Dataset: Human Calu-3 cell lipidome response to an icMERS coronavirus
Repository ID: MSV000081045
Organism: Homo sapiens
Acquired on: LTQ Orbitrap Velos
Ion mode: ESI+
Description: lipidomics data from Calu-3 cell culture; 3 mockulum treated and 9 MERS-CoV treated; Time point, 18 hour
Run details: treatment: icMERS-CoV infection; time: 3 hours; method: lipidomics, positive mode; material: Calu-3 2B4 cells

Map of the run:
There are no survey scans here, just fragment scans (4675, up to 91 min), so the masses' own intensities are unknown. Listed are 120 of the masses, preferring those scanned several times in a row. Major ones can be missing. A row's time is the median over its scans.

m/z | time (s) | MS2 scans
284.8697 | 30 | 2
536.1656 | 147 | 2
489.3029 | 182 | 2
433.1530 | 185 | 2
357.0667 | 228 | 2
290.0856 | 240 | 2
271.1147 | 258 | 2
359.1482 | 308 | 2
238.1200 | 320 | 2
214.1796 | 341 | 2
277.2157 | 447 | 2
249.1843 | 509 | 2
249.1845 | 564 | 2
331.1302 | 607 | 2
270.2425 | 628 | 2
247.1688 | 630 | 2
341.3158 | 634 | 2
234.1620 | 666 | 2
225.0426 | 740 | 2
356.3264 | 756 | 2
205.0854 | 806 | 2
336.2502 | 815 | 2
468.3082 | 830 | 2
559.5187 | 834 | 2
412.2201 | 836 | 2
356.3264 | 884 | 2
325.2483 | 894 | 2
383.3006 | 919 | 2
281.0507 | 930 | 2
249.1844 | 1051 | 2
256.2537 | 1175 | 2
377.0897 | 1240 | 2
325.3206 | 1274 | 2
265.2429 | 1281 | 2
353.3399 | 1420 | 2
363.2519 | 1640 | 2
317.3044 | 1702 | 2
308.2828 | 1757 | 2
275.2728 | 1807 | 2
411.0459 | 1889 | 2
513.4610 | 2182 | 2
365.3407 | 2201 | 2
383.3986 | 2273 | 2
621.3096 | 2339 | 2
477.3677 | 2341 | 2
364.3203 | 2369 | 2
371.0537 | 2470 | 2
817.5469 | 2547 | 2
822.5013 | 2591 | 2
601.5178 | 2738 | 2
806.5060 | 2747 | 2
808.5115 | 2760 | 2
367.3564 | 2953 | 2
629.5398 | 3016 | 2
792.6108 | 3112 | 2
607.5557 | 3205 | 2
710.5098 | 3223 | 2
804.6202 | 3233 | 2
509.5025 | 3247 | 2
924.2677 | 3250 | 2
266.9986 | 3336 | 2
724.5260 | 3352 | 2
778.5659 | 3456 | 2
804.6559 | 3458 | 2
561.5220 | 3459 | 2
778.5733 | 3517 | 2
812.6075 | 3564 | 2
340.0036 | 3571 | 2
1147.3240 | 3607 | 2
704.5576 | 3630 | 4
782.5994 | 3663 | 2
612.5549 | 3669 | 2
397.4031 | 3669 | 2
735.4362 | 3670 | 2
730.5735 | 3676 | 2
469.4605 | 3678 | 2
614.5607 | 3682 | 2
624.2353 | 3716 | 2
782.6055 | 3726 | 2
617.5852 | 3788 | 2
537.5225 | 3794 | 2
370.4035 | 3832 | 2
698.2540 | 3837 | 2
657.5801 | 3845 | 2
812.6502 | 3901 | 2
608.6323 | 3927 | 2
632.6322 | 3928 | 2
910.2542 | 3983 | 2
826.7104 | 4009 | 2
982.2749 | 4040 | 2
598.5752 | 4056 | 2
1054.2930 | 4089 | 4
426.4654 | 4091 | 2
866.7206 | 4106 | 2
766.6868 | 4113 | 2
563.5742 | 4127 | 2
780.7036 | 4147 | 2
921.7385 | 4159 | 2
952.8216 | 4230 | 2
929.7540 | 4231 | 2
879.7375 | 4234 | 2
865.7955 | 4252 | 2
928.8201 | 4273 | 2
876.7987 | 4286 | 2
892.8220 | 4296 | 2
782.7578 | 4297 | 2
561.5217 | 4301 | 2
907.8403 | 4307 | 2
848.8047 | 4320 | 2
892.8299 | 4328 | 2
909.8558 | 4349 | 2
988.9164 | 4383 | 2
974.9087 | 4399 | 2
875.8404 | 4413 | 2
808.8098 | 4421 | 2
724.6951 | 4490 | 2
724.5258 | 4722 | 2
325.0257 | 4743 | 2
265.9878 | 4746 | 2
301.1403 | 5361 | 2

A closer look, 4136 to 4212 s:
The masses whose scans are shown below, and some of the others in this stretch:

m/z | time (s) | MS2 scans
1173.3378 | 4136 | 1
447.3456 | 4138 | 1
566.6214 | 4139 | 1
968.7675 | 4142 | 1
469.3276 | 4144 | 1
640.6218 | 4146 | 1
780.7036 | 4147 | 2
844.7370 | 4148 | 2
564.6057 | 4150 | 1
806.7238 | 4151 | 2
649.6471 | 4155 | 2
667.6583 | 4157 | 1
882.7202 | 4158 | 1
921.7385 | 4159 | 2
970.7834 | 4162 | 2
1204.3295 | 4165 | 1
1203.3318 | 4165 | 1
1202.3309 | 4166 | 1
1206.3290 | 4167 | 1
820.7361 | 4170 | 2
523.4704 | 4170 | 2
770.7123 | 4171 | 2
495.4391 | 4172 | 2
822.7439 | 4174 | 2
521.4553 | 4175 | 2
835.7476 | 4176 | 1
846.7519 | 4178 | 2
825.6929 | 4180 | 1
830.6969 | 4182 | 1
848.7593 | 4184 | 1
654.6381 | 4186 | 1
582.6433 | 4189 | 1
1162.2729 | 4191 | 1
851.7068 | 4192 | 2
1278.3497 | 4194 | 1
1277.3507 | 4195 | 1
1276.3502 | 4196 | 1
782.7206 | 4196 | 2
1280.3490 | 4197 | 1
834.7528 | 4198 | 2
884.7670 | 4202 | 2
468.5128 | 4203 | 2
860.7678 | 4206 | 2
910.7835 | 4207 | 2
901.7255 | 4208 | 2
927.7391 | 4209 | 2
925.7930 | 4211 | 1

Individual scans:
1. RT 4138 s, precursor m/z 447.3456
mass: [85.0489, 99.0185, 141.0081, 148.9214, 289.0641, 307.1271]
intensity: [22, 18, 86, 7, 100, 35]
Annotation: Ion formula C28H47O4+; adduct and structure open. A better scan would help confirm this. Some main peaks are unassigned, so the spectrum may be mixed.

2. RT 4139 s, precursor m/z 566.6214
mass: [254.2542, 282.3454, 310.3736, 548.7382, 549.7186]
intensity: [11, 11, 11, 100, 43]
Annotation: Tentative composition C38H80NO+. A better scan would help confirm this.

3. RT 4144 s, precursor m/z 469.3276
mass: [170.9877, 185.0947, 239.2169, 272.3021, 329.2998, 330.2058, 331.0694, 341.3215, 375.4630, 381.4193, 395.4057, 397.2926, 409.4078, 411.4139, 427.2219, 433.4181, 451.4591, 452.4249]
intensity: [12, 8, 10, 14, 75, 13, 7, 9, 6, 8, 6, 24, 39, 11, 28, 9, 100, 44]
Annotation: Tentative composition C28H46NaO4+. Another ion of the same compound would help confirm this.

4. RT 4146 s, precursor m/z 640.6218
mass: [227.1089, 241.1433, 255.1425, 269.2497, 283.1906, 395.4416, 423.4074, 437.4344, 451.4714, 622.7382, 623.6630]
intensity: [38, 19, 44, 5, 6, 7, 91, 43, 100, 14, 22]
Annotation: Tentative composition C40H82NO4+. A better scan would help confirm this.

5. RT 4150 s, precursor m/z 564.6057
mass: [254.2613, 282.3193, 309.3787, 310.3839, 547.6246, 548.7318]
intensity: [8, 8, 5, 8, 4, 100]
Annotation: Ion formula C38H78NO+; adduct and structure open. A better scan would help confirm this.

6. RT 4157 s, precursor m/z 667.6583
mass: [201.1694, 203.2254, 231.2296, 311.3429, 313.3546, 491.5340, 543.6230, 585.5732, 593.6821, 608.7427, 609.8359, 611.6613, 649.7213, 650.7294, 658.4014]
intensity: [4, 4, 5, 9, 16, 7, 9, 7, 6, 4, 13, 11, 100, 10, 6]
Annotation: Tentative composition C43H87O4+. A better scan would help confirm this. Some main peaks are unassigned, so the spectrum may be mixed.

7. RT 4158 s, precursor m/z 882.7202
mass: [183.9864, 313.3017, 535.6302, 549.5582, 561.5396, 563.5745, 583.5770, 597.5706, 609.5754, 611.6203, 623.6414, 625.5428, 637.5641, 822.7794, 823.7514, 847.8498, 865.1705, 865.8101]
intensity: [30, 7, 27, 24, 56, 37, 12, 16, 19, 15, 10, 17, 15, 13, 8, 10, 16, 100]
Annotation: Tentative composition C52H99NO7P+. The selected precursor is its M+2 isotope peak.

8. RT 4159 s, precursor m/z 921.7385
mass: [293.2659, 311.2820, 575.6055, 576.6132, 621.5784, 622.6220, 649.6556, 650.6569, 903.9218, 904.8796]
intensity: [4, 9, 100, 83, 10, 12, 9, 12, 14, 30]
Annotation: Tentative composition C54H102N2O7P+. Another ion of the same compound would help confirm this.

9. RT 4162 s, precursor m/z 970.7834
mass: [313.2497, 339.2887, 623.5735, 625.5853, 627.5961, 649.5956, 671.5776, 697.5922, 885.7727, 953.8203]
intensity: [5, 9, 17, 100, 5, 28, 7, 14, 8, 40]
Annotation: Tentative composition C63H104NO6+.

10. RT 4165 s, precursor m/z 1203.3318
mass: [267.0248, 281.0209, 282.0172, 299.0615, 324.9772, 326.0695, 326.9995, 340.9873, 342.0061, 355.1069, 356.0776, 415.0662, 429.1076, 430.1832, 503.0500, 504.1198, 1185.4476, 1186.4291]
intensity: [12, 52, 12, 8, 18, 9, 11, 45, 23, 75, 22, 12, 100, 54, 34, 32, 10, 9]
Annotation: Reads as siloxane background ion. A better scan would help confirm this. (p = 0.93)

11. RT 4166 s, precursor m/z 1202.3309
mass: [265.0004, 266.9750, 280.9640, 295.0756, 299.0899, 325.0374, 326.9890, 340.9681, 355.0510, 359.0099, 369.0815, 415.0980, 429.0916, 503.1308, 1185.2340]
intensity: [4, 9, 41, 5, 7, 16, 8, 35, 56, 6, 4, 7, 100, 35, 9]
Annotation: Reads as siloxane background ion. A better scan would help confirm this. (p = 0.93)

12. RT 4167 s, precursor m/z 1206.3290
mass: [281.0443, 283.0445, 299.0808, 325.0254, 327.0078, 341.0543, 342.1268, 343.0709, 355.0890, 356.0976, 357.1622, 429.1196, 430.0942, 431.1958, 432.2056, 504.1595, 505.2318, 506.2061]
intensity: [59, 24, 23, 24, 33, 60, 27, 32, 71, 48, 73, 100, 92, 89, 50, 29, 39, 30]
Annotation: Reads as siloxane background ion. A better scan would help confirm this. (p = 0.93)

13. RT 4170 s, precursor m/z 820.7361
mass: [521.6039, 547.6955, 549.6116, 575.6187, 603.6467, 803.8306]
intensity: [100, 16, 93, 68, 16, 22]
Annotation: Tentative composition C51H98NO6+. A better scan would help confirm this.

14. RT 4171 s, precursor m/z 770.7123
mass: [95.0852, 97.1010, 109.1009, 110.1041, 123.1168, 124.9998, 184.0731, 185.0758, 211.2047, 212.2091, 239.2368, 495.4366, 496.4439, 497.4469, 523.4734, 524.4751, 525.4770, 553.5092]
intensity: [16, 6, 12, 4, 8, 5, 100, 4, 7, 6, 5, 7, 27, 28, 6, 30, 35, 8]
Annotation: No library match. No formula scored well. By mass alone: 123.1168 C9H15+, 109.1009 C8H13+, 97.1010 C7H13+, 95.0852 C7H11+.

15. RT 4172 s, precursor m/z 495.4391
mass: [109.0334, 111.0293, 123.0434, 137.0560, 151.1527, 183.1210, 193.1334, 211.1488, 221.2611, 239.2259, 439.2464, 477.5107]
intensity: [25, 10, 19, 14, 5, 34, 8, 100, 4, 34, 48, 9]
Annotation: Ion formula C31H59O4+; adduct and structure open. A better scan would help confirm this. Some main peaks are unassigned, so the spectrum may be mixed.

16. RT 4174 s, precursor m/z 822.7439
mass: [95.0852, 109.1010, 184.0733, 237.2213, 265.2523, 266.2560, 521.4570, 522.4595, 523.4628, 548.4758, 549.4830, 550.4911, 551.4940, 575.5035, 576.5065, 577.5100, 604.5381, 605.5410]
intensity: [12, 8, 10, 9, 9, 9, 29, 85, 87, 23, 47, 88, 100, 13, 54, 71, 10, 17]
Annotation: Tentative composition C51H98NO6+. The selected precursor is its M+2 isotope peak.

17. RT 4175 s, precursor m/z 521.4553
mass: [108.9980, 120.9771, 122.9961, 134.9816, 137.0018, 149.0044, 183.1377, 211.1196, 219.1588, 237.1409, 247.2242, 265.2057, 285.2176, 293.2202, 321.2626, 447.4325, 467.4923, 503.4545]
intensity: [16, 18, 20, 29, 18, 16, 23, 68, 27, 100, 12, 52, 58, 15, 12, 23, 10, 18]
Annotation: Ion formula C33H61O4+; adduct and structure open. A better scan would help confirm this. Some main peaks are unassigned, so the spectrum may be mixed.

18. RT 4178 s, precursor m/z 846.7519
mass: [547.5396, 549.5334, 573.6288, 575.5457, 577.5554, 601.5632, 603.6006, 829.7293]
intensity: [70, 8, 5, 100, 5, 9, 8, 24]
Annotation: Ion formula C53H100NO6+; adduct and structure open. A better scan would help confirm this.

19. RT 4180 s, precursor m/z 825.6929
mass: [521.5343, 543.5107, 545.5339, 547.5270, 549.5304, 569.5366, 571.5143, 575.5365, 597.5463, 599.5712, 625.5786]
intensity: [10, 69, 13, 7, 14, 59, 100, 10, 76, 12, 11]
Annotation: Ion formula C51H94NaO6+; adduct and structure open. A better scan would help confirm this.

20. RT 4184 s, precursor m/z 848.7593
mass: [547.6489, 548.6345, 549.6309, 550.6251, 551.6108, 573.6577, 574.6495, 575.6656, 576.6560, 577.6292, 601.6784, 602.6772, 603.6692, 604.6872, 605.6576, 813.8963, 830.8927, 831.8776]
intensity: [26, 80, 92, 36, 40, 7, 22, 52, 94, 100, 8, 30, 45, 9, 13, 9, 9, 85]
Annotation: Tentative composition C53H100NO6+. The selected precursor is its M+2 isotope peak. (p = 0.61)

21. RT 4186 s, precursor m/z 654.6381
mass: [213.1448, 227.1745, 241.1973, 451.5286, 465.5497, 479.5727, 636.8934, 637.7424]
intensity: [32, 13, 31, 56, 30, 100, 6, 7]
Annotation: Tentative composition C41H84NO4+. A better scan would help confirm this.

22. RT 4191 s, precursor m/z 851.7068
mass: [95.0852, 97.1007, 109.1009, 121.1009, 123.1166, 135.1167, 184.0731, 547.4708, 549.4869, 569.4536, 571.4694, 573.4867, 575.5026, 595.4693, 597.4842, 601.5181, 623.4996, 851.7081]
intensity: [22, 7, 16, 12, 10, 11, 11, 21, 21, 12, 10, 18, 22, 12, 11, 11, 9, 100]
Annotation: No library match. No formula scored well. By mass alone: 135.1167 C10H15+, 123.1166 C9H15+, 121.1009 C9H13+, 109.1009 C8H13+, 95.0852 C7H11+.

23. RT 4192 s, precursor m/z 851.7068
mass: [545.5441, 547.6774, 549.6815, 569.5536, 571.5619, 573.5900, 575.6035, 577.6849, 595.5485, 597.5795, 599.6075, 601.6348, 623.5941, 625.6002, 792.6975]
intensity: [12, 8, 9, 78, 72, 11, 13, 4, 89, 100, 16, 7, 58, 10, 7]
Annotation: Tentative composition C53H96NaO6+. A better scan would help confirm this.

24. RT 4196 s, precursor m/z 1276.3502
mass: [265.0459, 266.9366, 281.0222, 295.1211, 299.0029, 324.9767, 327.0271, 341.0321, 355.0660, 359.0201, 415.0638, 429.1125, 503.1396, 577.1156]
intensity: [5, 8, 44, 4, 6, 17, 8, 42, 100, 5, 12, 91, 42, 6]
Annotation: Reads as siloxane background ion. A better scan would help confirm this. (p = 0.93)

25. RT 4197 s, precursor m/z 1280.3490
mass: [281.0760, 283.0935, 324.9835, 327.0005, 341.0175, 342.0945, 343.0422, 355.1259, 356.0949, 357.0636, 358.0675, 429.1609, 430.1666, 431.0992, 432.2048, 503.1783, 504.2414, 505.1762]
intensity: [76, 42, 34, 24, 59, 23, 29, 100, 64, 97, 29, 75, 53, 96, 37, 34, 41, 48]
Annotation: Reads as siloxane background ion. A better scan would help confirm this. (p = 0.93)

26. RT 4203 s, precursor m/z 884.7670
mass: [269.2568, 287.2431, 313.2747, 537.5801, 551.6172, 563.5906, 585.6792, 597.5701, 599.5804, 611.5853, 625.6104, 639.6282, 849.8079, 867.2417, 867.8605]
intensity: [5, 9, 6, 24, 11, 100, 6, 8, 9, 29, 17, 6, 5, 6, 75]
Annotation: Tentative composition C56H102NO6+. A better scan would help confirm this. Some main peaks are unassigned, so the spectrum may be mixed.

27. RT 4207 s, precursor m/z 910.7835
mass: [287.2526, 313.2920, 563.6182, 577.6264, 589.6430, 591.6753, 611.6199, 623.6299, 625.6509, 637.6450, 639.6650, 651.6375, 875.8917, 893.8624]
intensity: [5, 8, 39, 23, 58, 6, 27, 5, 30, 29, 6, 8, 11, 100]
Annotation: Tentative composition C58H104NO6+. Some main peaks are unassigned, so the spectrum may be mixed.

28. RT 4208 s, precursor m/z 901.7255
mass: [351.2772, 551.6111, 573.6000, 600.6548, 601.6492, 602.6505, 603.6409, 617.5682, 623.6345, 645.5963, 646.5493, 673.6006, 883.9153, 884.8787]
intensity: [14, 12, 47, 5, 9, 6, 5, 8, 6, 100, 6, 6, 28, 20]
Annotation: Tentative composition C57H98NaO6+.

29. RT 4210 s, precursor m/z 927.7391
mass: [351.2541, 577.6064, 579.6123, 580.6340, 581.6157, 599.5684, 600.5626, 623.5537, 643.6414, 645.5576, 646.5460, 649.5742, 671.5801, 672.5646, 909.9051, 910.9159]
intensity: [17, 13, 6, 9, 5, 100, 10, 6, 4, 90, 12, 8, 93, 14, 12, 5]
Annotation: Ion formula C59H100NaO6+; adduct and structure open. A better scan would help confirm this.

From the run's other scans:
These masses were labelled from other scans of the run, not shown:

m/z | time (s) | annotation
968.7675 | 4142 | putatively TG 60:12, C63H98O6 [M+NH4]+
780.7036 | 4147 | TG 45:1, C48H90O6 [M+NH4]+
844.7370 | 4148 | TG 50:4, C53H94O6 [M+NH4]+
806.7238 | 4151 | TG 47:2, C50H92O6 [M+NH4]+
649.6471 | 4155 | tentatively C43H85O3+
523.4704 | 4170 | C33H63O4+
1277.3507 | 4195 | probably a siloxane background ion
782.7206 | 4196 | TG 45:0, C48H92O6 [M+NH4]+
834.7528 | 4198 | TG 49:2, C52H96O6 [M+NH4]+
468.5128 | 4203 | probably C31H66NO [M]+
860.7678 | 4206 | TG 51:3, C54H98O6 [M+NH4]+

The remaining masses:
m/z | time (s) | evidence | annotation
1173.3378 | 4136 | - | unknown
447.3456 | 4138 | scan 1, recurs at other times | probably C28H47O4+ (the spectrum may be mixed) (perhaps background, or a peak's tail)
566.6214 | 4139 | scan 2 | tentatively C38H80NO+
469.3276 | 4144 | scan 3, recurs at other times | tentatively C28H46NaO4+ (perhaps background, or a peak's tail)
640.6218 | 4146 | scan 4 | tentatively C40H82NO4+
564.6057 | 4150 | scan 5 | probably C38H78NO+
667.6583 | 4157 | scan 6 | tentatively C43H87O4+ (the spectrum may be mixed)
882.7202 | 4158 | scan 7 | perhaps an isotope peak of C52H99NO7P+
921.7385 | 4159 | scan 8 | tentatively C54H102N2O7P+
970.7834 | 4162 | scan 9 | tentatively C63H104NO6+
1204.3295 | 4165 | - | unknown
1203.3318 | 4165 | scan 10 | probably a siloxane background ion
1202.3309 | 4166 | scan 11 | probably a siloxane background ion
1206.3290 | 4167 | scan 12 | probably a siloxane background ion
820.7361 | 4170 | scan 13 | tentatively C51H98NO6+
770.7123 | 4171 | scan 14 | unknown
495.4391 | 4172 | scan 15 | probably C31H59O4+ (the spectrum may be mixed)
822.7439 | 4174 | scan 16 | perhaps an isotope peak of C51H98NO6+
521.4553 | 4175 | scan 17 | probably C33H61O4+ (the spectrum may be mixed)
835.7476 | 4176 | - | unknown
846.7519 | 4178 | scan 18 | probably C53H100NO6+
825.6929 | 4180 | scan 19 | probably C51H94NaO6+
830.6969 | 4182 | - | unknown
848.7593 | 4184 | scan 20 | perhaps an isotope peak of C53H100NO6+
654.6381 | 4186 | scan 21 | tentatively C41H84NO4+
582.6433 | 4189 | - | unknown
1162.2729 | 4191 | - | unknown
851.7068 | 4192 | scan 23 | tentatively C53H96NaO6+
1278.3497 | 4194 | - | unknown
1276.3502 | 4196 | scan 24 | probably a siloxane background ion
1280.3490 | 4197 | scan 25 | probably a siloxane background ion
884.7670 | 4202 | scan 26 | tentatively C56H102NO6+ (the spectrum may be mixed)
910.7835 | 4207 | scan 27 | tentatively C58H104NO6+ (the spectrum may be mixed)
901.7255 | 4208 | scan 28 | tentatively C57H98NaO6+
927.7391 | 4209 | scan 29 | probably C59H100NaO6+
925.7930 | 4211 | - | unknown